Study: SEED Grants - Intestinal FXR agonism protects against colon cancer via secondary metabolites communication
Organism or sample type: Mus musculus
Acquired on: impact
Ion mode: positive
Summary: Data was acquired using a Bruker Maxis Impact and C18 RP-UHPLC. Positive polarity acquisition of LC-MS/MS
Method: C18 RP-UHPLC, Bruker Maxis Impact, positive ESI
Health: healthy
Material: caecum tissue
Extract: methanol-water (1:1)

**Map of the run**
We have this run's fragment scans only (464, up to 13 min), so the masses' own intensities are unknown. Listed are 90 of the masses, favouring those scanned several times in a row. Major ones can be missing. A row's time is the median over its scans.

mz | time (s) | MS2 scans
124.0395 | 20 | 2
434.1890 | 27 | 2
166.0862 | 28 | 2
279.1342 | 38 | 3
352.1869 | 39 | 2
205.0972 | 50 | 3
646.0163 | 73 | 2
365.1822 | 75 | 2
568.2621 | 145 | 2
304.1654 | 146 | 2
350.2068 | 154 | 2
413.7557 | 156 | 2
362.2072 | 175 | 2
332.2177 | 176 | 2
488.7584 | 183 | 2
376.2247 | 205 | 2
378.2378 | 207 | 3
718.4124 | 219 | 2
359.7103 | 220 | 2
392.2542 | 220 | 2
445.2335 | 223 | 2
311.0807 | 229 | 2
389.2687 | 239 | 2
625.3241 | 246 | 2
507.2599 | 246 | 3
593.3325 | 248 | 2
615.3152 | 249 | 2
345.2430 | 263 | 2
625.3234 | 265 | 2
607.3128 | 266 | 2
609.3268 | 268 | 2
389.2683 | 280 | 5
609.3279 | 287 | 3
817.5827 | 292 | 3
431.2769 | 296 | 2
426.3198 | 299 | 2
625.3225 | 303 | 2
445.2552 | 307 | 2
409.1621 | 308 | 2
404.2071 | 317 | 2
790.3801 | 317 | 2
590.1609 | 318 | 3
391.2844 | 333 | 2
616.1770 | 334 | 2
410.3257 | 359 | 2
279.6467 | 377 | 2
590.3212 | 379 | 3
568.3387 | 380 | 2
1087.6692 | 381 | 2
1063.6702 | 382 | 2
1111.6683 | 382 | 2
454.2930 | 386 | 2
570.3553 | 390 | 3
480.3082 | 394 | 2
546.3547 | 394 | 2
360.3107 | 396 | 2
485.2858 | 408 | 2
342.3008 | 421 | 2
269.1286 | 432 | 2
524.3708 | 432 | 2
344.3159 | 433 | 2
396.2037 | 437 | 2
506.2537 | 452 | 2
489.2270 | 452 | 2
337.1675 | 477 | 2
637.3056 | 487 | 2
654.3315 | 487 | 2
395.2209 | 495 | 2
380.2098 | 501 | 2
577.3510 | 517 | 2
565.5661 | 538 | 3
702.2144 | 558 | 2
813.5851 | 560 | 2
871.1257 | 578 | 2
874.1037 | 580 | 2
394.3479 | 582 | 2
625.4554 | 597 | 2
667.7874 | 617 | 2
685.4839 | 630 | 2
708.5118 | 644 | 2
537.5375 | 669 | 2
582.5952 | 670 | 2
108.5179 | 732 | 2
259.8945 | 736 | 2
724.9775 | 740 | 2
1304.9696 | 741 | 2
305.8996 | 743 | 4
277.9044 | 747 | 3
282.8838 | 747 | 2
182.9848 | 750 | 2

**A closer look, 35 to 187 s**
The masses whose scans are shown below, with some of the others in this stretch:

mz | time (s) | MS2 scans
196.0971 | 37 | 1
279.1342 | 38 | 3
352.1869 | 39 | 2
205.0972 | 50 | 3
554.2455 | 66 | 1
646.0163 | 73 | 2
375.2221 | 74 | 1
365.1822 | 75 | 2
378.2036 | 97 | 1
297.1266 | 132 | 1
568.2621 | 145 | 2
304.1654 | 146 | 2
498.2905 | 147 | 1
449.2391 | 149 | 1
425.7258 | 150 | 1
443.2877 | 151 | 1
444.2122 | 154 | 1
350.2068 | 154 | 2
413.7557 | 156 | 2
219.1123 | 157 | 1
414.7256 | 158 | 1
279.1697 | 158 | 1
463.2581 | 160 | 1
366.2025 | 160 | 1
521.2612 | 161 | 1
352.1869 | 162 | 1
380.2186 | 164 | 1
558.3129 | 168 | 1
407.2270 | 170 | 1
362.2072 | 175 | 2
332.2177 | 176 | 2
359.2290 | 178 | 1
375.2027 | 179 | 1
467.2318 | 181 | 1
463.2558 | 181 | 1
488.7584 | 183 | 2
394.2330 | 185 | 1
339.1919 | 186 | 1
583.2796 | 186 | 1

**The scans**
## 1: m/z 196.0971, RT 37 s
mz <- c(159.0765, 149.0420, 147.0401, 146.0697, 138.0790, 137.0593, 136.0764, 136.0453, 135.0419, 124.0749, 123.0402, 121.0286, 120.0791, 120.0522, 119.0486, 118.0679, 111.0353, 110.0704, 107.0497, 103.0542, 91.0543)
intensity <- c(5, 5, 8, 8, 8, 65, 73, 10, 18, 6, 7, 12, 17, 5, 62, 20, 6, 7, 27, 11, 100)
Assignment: Likely Tyrosine methyl ester, COC(=O)C(N)Cc1ccc(O)cc1 (C10H13NO3, [M+H]+). (p = 0.79).
Possible structures for C10H13NO3 [M+H]+ (probability): Tyrosine methyl ester, COC(=O)C(N)Cc1ccc(O)cc1 (0.79) | none of these (0.21)
Annotated peaks: 91.0543 C7H7+ benzyl/tropylium | 103.0542 C8H7+ loss of C2H7NO3 | 107.0497 C7H7O+ hydroxybenzyl | 119.0486 C8H7O+ loss of C2H7NO2 | 121.0286 C7H5O2+ loss of C3H9NO | 124.0749 C7H10NO+ loss of C3H4O2 | 136.0764 C8H10NO+ tyrosine immonium | 137.0593 C8H9O2+ loss of C2H5NO

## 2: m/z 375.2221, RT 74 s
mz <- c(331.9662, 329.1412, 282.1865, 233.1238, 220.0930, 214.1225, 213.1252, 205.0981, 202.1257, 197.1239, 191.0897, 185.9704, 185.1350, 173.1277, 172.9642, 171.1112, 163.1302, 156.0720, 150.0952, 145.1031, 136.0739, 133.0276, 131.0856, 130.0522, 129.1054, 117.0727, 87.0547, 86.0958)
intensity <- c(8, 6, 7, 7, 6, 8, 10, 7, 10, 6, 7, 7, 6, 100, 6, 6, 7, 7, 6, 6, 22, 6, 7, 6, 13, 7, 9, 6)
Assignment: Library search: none. No confident formula. By mass alone: 131.0856 C10H11+, 87.0547 C3H7N2O+.

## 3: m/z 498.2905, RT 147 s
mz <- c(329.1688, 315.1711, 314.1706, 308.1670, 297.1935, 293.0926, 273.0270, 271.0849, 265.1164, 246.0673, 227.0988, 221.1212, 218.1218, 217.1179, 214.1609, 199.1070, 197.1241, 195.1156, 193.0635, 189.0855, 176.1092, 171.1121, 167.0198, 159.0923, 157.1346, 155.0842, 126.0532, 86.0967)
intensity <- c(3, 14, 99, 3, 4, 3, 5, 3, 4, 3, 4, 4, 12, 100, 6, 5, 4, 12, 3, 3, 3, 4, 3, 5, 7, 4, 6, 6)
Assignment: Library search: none. No confident formula. By mass alone: 159.0923 C10H11N2+, 86.0967 C5H12N+.

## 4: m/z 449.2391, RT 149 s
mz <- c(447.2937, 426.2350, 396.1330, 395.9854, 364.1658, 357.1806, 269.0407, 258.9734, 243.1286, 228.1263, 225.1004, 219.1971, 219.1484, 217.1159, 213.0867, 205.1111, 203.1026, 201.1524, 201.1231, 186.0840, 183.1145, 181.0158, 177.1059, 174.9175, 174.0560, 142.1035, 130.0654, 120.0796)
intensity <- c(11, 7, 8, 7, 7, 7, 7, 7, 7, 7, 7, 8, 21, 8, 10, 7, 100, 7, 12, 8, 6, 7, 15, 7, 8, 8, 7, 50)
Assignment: C22H33N4O6+; most likely C22H32N4O6 as [M+H]+. No structure assigned. (p = 0.75).
Annotated peaks: 130.0654 C9H8N+ | 201.1231 C9H17N2O3+ | 203.1026 C8H15N2O4+ | 213.0867 C9H13N2O4+ | 219.1484 C13H19N2O+ | 357.1806 C20H25N2O4+ loss of C2H8N2O2 | 364.1658 C21H22N3O3+

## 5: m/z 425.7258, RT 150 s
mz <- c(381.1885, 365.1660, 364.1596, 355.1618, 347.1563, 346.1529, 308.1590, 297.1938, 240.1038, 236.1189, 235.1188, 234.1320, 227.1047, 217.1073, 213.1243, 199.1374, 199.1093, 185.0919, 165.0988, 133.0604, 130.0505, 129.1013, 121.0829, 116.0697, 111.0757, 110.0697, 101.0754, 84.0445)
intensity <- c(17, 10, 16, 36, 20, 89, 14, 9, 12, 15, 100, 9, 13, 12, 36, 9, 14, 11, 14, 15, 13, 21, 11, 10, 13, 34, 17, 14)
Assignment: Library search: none. No confident formula. By mass alone: 130.0505 C5H8NO3+, 84.0445 C4H6NO+.

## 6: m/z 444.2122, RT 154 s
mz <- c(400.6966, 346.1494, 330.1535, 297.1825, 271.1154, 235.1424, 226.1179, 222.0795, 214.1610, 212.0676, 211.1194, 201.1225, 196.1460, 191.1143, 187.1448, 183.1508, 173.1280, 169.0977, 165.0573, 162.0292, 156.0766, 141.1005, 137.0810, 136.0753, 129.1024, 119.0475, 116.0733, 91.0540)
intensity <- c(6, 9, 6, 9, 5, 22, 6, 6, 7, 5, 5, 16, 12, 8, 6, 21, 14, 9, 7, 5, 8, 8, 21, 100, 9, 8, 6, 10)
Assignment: Ion formula probably C23H30N3O6+. (p = 0.66).
Possible structures for C23H29N3O6 [M+H]+ (probability): Tyr-Val-Tyr, CC(C)C(NC(=O)C(N)Cc1ccc(O)cc1)C(=O)NC(Cc1ccc(O)cc1)C(=O)O (0.34) | Tyr-Tyr-Val, CC(C)C(NC(=O)C(Cc1ccc(O)cc1)NC(=O)C(N)Cc1ccc(O)cc1)C(=O)O (0.05) | none of these (0.61)
Annotated peaks: 91.0540 C7H7+ | 129.1024 C6H13N2O+ | 136.0753 C8H10NO+ | 156.0766 C6H10N3O2+ | 162.0292 C7H4N3O2+ | 169.0977 C8H13N2O2+ | 173.1280 C8H17N2O2+ | 187.1448 C9H19N2O2+ | 201.1225 C9H17N2O3+ | 212.0676 C8H10N3O4+ | 226.1179 C10H16N3O3+

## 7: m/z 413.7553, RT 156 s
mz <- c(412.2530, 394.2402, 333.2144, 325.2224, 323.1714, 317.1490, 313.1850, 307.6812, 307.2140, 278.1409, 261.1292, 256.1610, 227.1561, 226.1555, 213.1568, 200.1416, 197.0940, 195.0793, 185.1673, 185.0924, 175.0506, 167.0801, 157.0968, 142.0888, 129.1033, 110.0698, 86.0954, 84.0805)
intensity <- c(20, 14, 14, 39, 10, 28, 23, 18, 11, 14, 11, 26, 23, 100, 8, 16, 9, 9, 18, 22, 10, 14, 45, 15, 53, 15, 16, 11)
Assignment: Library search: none. No confident formula. By mass alone: 157.0968 C7H13N2O2+, 84.0805 C5H10N+.

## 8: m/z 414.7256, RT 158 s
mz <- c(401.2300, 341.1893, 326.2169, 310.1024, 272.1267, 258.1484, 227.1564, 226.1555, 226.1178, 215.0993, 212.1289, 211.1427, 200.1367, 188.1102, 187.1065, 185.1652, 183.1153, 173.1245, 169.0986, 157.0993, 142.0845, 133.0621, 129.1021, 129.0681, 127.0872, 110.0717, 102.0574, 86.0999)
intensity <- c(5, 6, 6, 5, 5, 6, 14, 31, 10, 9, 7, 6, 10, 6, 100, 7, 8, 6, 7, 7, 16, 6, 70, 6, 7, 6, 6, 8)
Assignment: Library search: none. No confident formula. By mass alone: 129.1021 C6H13N2O+, 127.0872 C6H11N2O+, 110.0717 C5H8N3+.

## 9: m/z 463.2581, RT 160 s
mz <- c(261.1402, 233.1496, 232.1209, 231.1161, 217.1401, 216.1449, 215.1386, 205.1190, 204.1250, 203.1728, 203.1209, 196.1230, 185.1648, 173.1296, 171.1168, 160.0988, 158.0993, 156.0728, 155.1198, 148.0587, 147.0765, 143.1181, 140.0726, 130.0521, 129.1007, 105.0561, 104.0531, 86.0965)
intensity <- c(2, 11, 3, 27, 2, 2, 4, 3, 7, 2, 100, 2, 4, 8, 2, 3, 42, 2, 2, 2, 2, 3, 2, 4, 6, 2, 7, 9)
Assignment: Ion formula probably C20H39N4O6S+. (p = 0.56).
Possible structures for C20H38N4O6S [M+H]+ (probability): CSCCC(N)C(=O)NC(C(=O)NC(C(=O)NC(CC(C)C)C(=O)O)C(C)O)C(C)C (0.16) | none of these (0.84)
Annotated peaks: 86.0965 C5H12N+ | 104.0531 C4H10NS+ | 158.0993 C8H16NS+ | 185.1648 C10H21N2O+ | 203.1209 C9H19N2OS+ | 215.1386 C10H19N2O3+ | 233.1496 C10H21N2O4+

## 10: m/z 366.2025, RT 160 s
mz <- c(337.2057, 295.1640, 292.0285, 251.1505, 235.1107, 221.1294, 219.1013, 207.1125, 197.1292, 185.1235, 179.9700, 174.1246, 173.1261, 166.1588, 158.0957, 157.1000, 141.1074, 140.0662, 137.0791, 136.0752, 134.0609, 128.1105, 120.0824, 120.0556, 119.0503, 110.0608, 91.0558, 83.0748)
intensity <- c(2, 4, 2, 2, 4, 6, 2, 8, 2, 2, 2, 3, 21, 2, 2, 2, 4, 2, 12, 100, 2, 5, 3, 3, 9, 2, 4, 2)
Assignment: C18H28N3O5+; most likely C18H27N3O5 as [M+H]+. No structure assigned. (p = 0.92).
Possible structures for C18H27N3O5 [M+H]+ (probability): Ala-Tyr-Leu, CC(C)CC(NC(=O)C(Cc1ccc(O)cc1)NC(=O)C(C)N)C(=O)O (0.05) | Ala-Tyr-Ile, CCC(C)C(NC(=O)C(Cc1ccc(O)cc1)NC(=O)C(C)N)C(=O)O (0.04) | Tyr-Ala-Leu, CC(C)CC(NC(=O)C(C)NC(=O)C(N)Cc1ccc(O)cc1)C(=O)O (0.04) | none of these (0.87)
Annotated peaks: 136.0752 C8H10NO+ | 207.1125 C11H15N2O2+ | 221.1294 C12H17N2O2+

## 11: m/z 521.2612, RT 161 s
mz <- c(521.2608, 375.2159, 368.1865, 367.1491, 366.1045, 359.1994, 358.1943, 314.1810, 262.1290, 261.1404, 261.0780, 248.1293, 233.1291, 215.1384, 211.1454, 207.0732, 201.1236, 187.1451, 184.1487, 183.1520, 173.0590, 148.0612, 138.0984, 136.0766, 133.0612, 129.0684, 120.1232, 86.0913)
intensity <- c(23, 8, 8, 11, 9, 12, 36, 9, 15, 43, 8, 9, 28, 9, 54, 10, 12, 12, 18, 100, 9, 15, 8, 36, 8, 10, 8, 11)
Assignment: Ion formula probably C25H37N4O8+.

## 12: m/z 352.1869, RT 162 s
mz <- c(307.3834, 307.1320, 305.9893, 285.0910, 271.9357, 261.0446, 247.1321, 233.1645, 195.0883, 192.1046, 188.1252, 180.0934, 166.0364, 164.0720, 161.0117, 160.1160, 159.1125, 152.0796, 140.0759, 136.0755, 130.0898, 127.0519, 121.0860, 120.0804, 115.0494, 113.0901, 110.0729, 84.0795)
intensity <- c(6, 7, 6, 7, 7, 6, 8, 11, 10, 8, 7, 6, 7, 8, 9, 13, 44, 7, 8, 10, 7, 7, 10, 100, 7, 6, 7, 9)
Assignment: Ion formula probably C17H26N3O5+. (p = 0.56).
Possible structures for C17H25N3O5 [M+H]+ (probability): Phe-Ser-Val, CC(C)C(NC(=O)C(CO)NC(=O)C(N)Cc1ccccc1)C(=O)O (0.15) | Ser-Val-Phe, CC(C)C(NC(=O)C(N)CO)C(=O)NC(Cc1ccccc1)C(=O)O (0.07) | Phe-Val-Ser, CC(C)C(NC(=O)C(N)Cc1ccccc1)C(=O)NC(CO)C(=O)O (0.03) | none of these (0.75)
Annotated peaks: 115.0494 C4H7N2O2+ | 120.0804 C8H10N+ | 136.0755 C8H10NO+ | 159.1125 C7H15N2O2+ | 233.1645 C14H21N2O+ | 247.1321 C15H19O3+

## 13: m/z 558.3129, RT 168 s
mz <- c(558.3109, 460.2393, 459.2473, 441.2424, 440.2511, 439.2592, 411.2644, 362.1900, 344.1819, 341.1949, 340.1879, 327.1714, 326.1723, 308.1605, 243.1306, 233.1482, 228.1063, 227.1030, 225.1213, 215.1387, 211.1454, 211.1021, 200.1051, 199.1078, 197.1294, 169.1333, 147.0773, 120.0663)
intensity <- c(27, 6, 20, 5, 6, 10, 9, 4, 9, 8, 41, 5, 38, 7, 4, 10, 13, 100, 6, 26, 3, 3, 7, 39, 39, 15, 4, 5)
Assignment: C25H44N5O9+; most likely C25H43N5O9 as [M+H]+. No structure assigned. (p = 0.96). Class: Polypeptides.
Annotated peaks: 120.0663 C4H10NO3+ | 147.0773 C5H11N2O3+ | 169.1333 C9H17N2O+ | 197.1294 C10H17N2O2+ | 199.1078 C9H15N2O3+ | 215.1387 C10H19N2O3+ | 227.1030 C10H15N2O4+ | 243.1306 C6H19N4O6+ | 308.1605 C15H22N3O4+ | 344.1819 C15H26N3O6+ | 440.2511 C20H34N5O6+ | 460.2393 C19H34N5O8+ loss of C6H10O | 558.3109 C25H44N5O9+ precursor

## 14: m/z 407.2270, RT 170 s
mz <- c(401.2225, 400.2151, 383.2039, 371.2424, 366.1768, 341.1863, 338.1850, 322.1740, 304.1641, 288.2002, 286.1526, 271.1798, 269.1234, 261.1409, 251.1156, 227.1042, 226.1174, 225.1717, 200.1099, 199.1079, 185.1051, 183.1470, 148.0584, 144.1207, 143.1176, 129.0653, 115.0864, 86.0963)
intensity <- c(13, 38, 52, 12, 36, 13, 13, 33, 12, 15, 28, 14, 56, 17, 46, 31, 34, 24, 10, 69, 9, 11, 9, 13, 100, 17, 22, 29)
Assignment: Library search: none. No confident formula. By mass alone: 143.1176 C7H15N2O+, 129.0653 C5H9N2O2+, 115.0864 C5H11N2O+, 86.0963 C5H12N+. Commonly read as 86.0963 (leucine or isoleucine immonium), though other structures fit.

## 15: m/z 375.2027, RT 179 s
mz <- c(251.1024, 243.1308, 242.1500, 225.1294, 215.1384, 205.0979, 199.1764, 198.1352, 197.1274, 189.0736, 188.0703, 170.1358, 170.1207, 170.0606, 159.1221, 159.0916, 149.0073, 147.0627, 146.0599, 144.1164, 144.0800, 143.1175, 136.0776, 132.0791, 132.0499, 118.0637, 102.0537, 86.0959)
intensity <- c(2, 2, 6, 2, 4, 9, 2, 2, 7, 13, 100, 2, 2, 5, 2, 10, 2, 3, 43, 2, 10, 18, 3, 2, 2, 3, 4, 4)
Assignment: C19H27N4O4+; most likely C19H26N4O4 as [M+H]+. No structure assigned. (p = 0.96).
Possible structures for C19H26N4O4 [M+H]+ (probability): CC(C)CC(NC(=O)CN)C(=O)NC(Cc1c[nH]c2ccccc12)C(=O)O (0.07) | CCC(C)C(NC(=O)CN)C(=O)NC(Cc1c[nH]c2ccccc12)C(=O)O (0.04) | none of these (0.89)
Annotated peaks: 86.0959 C5H12N+ | 143.1175 C7H15N2O+ | 144.0800 C10H10N+ | 146.0599 C9H8NO+ | 159.0916 C10H11N2+ | 170.0606 C11H8NO+ | 188.0703 C11H10NO2+ | 205.0979 C11H13N2O2+ | 215.1384 C10H19N2O3+ | 242.1500 C11H20N3O3+

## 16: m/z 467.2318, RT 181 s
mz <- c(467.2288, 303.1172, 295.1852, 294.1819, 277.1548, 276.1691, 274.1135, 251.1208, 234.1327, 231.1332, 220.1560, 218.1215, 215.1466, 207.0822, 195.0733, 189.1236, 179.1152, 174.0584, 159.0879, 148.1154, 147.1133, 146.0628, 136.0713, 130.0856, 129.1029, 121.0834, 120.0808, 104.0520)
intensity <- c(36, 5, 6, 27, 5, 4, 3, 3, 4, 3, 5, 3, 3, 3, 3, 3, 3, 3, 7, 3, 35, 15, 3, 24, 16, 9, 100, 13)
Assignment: C22H35N4O5S+; most likely C22H34N4O5S as [M+H]+. No structure assigned. (p = 0.95). Class: Polypeptides.
Possible structures for C22H34N4O5S [M+H]+ (probability): CSCCC(NC(C)=O)C(=O)NC(Cc1ccccc1)C(=O)NC(CCCCN)C(=O)O (in silico) (0.21) | none of these (0.79)
Annotated peaks: 104.0520 C4H10NS+ | 120.0808 C8H10N+ | 129.1029 C6H13N2O+ | 130.0856 C6H12NO2+ | 146.0628 C6H12NOS+ | 147.1133 C6H15N2O2+ | 159.0879 C5H11N4O2+ | 277.1548 C15H21N2O3+ | 294.1819 C15H24N3O3+ | 303.1172 C16H19N2O2S+ | 467.2288 C22H35N4O5S+ precursor

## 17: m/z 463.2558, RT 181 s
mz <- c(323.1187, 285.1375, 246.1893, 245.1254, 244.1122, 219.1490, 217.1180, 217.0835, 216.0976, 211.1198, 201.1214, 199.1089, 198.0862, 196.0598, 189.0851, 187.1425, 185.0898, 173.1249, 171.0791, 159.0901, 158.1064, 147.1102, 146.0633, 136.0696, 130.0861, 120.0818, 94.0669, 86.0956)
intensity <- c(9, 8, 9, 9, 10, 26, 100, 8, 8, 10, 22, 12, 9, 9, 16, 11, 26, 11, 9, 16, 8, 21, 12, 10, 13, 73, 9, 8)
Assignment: Ion formula probably C23H35N4O6+. (p = 0.52).
Annotated peaks: 86.0956 C5H12N+ | 120.0818 C8H10N+ | 130.0861 C6H12NO2+ | 196.0598 C9H10NO4+ | 211.1198 C9H15N4O2+ | 216.0976 C8H14N3O4+ | 217.1180 C9H17N2O4+ | 219.1490 C13H19N2O+ | 244.1122 C18H14N+ | 245.1254 C9H17N4O4+

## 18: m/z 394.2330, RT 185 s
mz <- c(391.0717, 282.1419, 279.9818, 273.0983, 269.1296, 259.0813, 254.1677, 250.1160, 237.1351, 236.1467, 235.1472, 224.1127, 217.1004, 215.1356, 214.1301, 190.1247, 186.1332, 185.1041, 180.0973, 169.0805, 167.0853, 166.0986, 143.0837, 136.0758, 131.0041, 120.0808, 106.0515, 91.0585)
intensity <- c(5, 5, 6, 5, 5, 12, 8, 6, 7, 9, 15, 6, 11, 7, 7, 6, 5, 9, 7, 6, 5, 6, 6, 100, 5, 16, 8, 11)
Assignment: Ion formula C20H32N3O5+; adduct and structure open. (p = 0.92).
Possible structures for C20H31N3O5 [M+H]+ (probability): Tyr-Val-Ile, CCC(C)C(NC(=O)C(NC(=O)C(N)Cc1ccc(O)cc1)C(C)C)C(=O)O (0.08) | Tyr-Val-Leu, CC(C)CC(NC(=O)C(NC(=O)C(N)Cc1ccc(O)cc1)C(C)C)C(=O)O (0.07) | Tyr-Leu-Val, CC(C)CC(NC(=O)C(N)Cc1ccc(O)cc1)C(=O)NC(C(=O)O)C(C)C (0.04) | Val-Tyr-Ile, CCC(C)C(NC(=O)C(Cc1ccc(O)cc1)NC(=O)C(N)C(C)C)C(=O)O (0.03) | none of these (0.78)
Annotated peaks: 120.0808 C8H10N+ | 136.0758 C8H10NO+ | 167.0853 C13H11+ | 180.0973 C5H14N3O4+ | 217.1004 C17H13+ | 235.1472 C18H19+

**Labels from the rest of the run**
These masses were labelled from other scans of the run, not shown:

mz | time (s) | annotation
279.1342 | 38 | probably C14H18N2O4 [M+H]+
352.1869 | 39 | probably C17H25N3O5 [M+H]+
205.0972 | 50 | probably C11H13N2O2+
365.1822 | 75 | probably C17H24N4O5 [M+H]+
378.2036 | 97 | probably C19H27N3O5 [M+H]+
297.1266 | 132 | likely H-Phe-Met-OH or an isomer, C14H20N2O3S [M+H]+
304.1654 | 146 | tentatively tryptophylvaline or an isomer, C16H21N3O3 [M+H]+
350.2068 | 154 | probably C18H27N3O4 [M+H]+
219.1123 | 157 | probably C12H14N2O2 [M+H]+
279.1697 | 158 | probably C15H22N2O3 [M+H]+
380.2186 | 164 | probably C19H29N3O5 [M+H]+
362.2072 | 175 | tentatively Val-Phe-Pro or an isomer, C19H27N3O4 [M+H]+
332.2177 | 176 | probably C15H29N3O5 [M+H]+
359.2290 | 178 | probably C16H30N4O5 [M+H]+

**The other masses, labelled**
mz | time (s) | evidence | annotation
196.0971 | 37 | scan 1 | likely Tyrosine methyl ester, C10H13NO3 [M+H]+
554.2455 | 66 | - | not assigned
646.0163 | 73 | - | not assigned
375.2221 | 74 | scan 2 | not assigned
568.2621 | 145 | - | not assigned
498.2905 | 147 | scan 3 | not assigned
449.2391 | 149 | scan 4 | probably C22H32N4O6 [M+H]+
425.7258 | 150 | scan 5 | not assigned
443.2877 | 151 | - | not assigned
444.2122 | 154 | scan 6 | tentatively C23H30N3O6+
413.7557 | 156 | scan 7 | not assigned
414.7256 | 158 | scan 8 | not assigned
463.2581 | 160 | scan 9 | tentatively C20H39N4O6S+
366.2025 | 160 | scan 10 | probably C18H27N3O5 [M+H]+
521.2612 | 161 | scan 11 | tentatively C25H37N4O8+
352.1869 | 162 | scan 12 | tentatively C17H26N3O5+
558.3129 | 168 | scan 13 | probably C25H43N5O9 [M+H]+
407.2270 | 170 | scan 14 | not assigned
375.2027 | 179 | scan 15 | probably C19H26N4O4 [M+H]+
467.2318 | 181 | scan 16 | probably C22H34N4O5S [M+H]+
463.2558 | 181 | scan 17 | tentatively C23H35N4O6+
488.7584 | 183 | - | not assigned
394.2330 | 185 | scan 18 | C20H32N3O5+
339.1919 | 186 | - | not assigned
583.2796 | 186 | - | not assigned